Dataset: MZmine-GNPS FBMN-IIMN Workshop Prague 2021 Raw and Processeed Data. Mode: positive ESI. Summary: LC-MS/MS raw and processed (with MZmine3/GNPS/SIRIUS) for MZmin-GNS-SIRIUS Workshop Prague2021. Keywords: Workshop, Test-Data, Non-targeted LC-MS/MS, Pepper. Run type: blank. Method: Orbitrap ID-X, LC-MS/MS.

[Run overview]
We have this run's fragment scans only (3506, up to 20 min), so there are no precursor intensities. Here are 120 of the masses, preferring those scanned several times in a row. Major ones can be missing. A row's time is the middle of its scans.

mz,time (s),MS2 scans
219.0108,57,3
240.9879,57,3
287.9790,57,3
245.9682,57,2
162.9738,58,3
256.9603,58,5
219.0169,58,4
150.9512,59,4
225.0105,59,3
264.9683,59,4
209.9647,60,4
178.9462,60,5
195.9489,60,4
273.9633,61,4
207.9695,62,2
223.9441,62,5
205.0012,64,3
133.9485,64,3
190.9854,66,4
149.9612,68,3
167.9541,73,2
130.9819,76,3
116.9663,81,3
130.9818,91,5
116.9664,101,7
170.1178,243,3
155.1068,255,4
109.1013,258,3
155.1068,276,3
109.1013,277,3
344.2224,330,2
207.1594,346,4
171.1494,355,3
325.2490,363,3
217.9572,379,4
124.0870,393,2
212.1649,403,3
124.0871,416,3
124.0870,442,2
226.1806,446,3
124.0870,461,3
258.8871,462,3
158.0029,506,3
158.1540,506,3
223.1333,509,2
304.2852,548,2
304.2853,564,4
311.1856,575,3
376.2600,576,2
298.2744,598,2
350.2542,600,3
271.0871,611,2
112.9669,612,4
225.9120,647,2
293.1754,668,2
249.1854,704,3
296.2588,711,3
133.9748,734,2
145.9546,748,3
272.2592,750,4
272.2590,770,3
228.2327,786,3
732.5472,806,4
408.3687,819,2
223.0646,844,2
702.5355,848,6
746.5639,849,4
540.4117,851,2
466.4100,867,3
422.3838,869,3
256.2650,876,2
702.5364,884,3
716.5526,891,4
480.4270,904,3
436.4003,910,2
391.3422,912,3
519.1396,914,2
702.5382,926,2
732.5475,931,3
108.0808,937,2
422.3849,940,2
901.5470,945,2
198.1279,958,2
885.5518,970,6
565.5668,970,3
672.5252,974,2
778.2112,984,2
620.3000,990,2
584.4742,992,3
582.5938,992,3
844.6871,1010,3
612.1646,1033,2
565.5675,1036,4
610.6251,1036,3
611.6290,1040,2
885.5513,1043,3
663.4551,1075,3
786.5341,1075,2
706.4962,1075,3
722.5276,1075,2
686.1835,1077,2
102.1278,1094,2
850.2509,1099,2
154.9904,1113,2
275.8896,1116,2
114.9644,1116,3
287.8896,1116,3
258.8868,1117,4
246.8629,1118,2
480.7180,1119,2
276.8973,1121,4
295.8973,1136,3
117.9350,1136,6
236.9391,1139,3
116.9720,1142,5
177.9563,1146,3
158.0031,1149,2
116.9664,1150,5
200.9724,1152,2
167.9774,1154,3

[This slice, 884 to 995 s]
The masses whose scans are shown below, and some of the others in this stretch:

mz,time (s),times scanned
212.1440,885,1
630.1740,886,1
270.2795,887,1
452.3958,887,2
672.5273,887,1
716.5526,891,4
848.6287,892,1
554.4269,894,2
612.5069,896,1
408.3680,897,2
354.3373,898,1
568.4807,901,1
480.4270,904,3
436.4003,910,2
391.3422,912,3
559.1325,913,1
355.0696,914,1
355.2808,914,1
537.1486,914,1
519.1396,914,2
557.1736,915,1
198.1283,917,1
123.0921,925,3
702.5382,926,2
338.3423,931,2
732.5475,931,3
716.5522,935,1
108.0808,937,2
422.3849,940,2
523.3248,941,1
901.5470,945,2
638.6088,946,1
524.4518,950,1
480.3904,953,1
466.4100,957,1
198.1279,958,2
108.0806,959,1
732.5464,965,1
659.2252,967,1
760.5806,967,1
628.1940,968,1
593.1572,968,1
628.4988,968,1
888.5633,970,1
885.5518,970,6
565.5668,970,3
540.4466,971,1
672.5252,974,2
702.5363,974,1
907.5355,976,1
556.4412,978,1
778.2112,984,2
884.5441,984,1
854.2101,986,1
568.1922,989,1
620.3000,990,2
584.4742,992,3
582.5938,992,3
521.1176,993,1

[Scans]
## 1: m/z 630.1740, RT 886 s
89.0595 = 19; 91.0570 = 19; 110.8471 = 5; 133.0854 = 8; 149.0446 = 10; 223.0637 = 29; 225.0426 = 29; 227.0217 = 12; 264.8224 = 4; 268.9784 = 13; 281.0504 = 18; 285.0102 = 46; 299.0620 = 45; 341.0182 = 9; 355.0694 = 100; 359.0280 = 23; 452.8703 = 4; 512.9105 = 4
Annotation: No confident match or formula.

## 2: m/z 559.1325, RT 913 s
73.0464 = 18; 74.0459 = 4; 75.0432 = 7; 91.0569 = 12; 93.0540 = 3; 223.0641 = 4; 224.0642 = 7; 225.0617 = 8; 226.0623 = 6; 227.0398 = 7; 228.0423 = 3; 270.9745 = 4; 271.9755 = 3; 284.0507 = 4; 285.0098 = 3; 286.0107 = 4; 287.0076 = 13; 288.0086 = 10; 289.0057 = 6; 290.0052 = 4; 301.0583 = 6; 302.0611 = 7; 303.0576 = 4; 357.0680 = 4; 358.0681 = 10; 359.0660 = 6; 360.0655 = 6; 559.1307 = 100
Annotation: No confident match or formula.

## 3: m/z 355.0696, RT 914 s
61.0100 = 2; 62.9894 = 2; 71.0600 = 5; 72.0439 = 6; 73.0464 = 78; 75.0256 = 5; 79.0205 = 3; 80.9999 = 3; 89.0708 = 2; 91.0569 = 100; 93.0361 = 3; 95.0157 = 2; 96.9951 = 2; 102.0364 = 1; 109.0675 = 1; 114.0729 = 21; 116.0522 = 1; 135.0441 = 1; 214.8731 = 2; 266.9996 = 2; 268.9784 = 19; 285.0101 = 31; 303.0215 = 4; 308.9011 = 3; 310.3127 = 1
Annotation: Likely siloxane background ion. (p = 0.95)

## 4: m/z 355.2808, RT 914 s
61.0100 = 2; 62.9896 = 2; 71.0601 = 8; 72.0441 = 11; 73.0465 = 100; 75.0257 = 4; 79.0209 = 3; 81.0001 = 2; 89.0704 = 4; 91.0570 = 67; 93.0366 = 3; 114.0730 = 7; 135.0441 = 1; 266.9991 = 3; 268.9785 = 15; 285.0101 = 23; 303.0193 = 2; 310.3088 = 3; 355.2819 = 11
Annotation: Likely siloxane background ion. (p = 0.95)

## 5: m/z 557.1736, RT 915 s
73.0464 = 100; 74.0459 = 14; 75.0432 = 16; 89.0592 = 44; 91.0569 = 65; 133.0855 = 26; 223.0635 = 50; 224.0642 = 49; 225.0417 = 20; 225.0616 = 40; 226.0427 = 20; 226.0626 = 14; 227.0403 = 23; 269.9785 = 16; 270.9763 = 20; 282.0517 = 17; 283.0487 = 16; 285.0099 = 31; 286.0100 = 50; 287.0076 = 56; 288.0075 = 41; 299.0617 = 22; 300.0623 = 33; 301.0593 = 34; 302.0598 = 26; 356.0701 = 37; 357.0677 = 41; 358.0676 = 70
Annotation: No confident match or formula.

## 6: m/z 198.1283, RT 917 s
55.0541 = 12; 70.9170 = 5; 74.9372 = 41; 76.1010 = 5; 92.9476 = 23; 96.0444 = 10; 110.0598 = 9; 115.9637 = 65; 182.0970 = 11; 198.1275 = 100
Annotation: No confident match or formula.

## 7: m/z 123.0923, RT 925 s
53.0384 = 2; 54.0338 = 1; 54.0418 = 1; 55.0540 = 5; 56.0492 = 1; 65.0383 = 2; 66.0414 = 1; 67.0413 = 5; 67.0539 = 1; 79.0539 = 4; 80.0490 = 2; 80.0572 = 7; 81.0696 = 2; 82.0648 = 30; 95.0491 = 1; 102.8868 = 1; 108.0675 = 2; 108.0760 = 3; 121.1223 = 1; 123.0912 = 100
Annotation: Level 3: C7H10N2 | [M+H]+ | 2,3,5-Trimethylpyrazine or isomer | Cc1cnc(C)c(C)n1. Belongs to Diazines.
Peaks: 123.0912 = precursor; 82.0648 = C5H8N+ (C2H3N lost); 80.0490 = C5H6N+ (C2H5N lost); 56.0492 = C3H6N+ (C4H5N lost); 55.0540 = C4H7+ (C3H4N2 lost); 54.0338 = C3H4N+ (C4H7N lost); 53.0384 = C4H5+ (C3H6N2 lost)

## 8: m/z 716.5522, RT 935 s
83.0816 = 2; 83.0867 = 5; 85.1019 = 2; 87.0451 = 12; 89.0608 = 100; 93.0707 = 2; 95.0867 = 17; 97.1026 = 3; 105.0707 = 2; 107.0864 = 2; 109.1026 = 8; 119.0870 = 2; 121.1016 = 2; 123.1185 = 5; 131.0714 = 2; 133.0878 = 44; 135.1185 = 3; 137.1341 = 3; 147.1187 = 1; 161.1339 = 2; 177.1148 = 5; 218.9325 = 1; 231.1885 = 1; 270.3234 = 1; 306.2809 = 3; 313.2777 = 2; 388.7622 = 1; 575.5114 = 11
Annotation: Ion formula probably C36H78NO12+. A better scan would help confirm this.

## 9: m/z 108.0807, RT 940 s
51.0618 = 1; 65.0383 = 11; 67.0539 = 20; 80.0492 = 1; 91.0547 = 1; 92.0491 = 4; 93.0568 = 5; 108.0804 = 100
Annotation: Composition C7H10N+; not identified further. (p = 1.00).
Peaks: 108.0804 = precursor; 93.0568 = C6H7N+•; 92.0491 = C6H6N+ (CH4 lost); 80.0492 = C5H6N+ (C2H4 lost); 67.0539 = C5H7+ (C2H3N lost); 65.0383 = C5H5+ (C2H5N lost)

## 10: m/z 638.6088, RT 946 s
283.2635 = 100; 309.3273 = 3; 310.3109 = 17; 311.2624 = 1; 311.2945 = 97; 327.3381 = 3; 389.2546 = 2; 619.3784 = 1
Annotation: Ion formula probably C40H80NO4+. (p = 0.87).
Peaks: 311.2945 = C20H39O2+; 310.3109 = C20H40NO+; 283.2635 = C18H35O2+

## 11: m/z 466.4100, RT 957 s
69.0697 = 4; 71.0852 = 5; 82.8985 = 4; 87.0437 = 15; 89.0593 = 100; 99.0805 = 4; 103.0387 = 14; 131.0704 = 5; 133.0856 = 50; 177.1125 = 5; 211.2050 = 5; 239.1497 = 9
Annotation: Ion C25H56NO6+, likely [M+NH4]+ of C25H52O6; structure open. (p = 0.73).
Peaks: 211.2050 = C14H27O+; 131.0704 = C6H11O3+; 103.0387 = C4H7O3+; 99.0805 = C6H11O+; 87.0437 = C4H7O2+; 71.0852 = C5H11+
Possible structures for C25H52O6 [M+NH4]+ (probability): 48% CCCCCCCCCCCCCCCOCCOCCOCCOCCOCCO; 52% none of these

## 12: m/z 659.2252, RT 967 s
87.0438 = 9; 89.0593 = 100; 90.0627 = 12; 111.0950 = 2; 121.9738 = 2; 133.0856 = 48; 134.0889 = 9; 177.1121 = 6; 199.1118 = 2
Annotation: Unassigned.

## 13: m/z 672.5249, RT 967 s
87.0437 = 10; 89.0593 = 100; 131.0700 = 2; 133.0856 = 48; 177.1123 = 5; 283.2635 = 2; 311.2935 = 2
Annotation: Ion C34H74NO11+, likely [M+NH4]+ of C34H70O11; structure open. (p = 0.91). Likely class: Organooxygen compounds.
Peaks: 177.1123 = C8H17O4+; 133.0856 = C6H13O3+; 89.0593 = C4H9O2+; 87.0437 = C4H7O2+
Possible structures for C34H70O11 [M+NH4]+ (probability): 28% CCCCCCCCCCCCCCOCCOCCOCCOCCOCCOCCOCCOCCOCCOCCO; 5% CCCCCCCCCCCCC(C)OCCOCCOCCOCCOCCOCCOCCOCCOCCOCCO (in silico); 67% none of these

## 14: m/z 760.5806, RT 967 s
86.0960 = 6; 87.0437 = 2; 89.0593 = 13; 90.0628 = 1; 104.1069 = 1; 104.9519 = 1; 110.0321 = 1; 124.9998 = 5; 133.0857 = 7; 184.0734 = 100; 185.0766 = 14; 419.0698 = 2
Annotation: Likely siloxane background ion. A better scan would help confirm this. (p = 0.87)

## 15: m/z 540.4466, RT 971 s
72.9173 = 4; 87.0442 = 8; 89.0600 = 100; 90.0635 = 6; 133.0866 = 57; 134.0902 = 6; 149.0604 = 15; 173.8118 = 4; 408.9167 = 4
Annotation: Ion C28H62NO8+, likely [M+NH4]+ of C28H58O8; structure open. A better scan would help confirm this. (p = 0.83).
Peaks: 87.0442 = C4H7O2+
Possible structures for C28H58O8 [M+NH4]+ (probability): 42% CCCCCCCCCCCCCCOCCOCCOCCOCCOCCOCCOCCO; 58% none of these

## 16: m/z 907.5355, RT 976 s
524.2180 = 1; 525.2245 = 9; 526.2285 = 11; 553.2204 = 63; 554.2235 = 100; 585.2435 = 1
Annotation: Ion formula probably C55H72N4NaO6+. (p = 0.51).
Peaks: 554.2235 = C30H33N3NaO6+; 526.2285 = C29H33N3NaO5+
Possible structures for C55H72N4O6 [M+Na]+ (probability): 13% Pheophytin-b, C=Cc1c(C)c2cc3nc(c4c5[nH]c(cc6nc(cc1[nH]2)C(C=O)=C6CC)c(C)c5C(=O)C4C(=O)OC)C(CCC(=O)OCC=C(C)CCCC(C)CCCC(C)CCCC(C)C)C3C; 87% none of these

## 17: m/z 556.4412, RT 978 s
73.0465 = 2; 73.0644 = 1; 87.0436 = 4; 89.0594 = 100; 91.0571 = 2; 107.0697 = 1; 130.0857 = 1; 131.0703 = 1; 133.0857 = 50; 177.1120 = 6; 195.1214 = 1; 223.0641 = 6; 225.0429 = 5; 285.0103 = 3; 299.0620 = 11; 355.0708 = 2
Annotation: [M+NH4]+ of C28H58O9; probably Octaethylene glycol monododecyl ether, CCCCCCCCCCCCOCCOCCOCCOCCOCCOCCOCCOCCO or a near isomer. (p = 0.71). Likely class: Organooxygen compounds.
Peaks: 177.1120 = C8H17O4+; 133.0857 = C6H13O3+; 89.0594 = C4H9O2+; 87.0436 = C4H7O2+

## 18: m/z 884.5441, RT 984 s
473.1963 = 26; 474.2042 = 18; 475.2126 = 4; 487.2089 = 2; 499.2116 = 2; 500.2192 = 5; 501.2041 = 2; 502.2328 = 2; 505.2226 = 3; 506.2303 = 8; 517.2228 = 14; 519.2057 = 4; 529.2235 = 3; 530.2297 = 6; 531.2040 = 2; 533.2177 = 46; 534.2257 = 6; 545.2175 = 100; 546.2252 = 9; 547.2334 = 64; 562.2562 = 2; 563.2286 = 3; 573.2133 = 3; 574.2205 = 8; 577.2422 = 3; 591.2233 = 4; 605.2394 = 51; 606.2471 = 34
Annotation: Ion formula probably C55H71N4O6+. The selected precursor is its M+1 isotope peak. (p = 0.52)

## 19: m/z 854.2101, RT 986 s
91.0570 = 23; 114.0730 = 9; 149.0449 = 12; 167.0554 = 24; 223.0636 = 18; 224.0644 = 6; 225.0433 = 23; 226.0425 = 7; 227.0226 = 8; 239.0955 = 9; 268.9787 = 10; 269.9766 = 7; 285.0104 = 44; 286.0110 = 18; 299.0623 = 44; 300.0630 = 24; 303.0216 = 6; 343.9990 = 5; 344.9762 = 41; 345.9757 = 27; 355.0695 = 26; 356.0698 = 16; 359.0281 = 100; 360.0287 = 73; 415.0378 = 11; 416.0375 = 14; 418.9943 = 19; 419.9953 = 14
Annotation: Likely siloxane background ion. A better scan would help confirm this. (p = 0.93)

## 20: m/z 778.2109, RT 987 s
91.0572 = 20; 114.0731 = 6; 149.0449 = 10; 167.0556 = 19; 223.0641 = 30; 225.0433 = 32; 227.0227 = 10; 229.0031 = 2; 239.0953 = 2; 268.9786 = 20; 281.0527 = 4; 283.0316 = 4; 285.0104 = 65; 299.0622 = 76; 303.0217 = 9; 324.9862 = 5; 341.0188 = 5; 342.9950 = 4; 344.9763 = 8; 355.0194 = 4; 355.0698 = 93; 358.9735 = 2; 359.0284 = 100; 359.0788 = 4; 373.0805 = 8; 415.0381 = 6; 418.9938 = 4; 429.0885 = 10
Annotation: Likely siloxane background ion. (p = 0.95)

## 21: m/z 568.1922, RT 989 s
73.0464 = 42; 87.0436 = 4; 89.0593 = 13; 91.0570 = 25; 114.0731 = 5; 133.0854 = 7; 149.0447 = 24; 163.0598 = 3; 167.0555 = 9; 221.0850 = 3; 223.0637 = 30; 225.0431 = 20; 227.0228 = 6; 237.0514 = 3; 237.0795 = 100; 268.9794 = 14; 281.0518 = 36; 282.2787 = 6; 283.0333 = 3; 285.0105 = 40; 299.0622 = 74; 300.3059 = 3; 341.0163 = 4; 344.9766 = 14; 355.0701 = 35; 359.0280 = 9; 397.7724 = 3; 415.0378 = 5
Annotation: Unknown.

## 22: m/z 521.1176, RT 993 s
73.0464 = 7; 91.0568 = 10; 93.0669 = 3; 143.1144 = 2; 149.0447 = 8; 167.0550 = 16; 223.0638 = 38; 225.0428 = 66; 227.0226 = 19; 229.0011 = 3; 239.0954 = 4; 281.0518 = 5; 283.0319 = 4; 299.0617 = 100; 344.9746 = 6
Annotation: Likely siloxane background ion. (p = 0.95)

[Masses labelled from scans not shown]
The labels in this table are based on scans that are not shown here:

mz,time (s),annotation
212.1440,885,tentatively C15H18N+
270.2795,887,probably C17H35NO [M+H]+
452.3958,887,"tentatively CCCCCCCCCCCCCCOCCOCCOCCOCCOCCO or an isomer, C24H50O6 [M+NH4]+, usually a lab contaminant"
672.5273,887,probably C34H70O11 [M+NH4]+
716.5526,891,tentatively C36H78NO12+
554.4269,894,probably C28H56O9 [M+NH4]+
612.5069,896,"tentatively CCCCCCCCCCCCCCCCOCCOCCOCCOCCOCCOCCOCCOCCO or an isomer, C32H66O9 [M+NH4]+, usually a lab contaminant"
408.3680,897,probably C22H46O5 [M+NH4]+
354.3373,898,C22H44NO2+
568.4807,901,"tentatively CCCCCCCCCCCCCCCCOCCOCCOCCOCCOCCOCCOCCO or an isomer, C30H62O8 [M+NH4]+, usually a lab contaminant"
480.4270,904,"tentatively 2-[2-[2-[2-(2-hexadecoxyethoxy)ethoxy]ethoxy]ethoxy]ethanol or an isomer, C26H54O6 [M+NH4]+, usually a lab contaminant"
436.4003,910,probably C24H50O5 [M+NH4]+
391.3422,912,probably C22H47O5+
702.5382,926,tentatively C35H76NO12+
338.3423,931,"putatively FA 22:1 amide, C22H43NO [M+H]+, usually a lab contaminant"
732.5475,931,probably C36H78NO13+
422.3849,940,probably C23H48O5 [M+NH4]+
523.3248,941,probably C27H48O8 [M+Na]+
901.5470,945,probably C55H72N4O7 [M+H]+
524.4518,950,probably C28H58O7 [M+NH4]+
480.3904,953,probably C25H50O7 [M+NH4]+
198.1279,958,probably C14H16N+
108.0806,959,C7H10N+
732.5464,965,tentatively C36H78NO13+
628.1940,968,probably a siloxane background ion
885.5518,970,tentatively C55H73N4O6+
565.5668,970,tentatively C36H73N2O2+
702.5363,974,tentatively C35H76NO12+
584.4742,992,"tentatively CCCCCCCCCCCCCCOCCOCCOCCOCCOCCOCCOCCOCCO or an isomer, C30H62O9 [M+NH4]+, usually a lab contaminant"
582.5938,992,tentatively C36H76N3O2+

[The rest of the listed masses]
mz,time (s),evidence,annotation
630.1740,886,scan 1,not assigned
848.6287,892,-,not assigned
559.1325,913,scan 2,not assigned
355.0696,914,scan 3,probably a siloxane background ion
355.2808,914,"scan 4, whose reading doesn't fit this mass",not assigned
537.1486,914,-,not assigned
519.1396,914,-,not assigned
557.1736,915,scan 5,not assigned
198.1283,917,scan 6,not assigned
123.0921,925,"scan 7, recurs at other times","tentatively 2,3,5-Trimethylpyrazine or an isomer, C7H10N2 [M+H]+ (perhaps background, or a peak's tail)"
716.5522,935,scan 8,"tentatively C36H78NO12+, in a PEG-type series, so probably a contaminant"
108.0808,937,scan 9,C7H10N+
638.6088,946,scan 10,tentatively C40H80NO4+
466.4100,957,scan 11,probably C25H52O6 [M+NH4]+
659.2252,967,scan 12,not assigned
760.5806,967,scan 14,"probably a siloxane background ion, in a PEG-type series, so probably a contaminant"
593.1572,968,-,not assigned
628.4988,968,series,"likely an ethoxylated polymer, one of a series 44.026 Da apart in neutral mass"
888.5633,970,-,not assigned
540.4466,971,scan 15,"probably C28H58O8 [M+NH4]+, in a PEG-type series, so probably a contaminant"
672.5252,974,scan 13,"probably C34H70O11 [M+NH4]+, in a PEG-type series, so probably a contaminant"
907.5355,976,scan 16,tentatively C55H72N4NaO6+
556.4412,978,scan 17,"likely Octaethylene glycol monododecyl ether or an isomer, C28H58O9 [M+NH4]+, usually a lab contaminant"
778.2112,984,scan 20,probably a siloxane background ion
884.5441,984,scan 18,perhaps an isotope peak of C55H71N4O6+
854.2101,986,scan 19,probably a siloxane background ion
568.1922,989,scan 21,not assigned
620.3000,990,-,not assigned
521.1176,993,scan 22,probably a siloxane background ion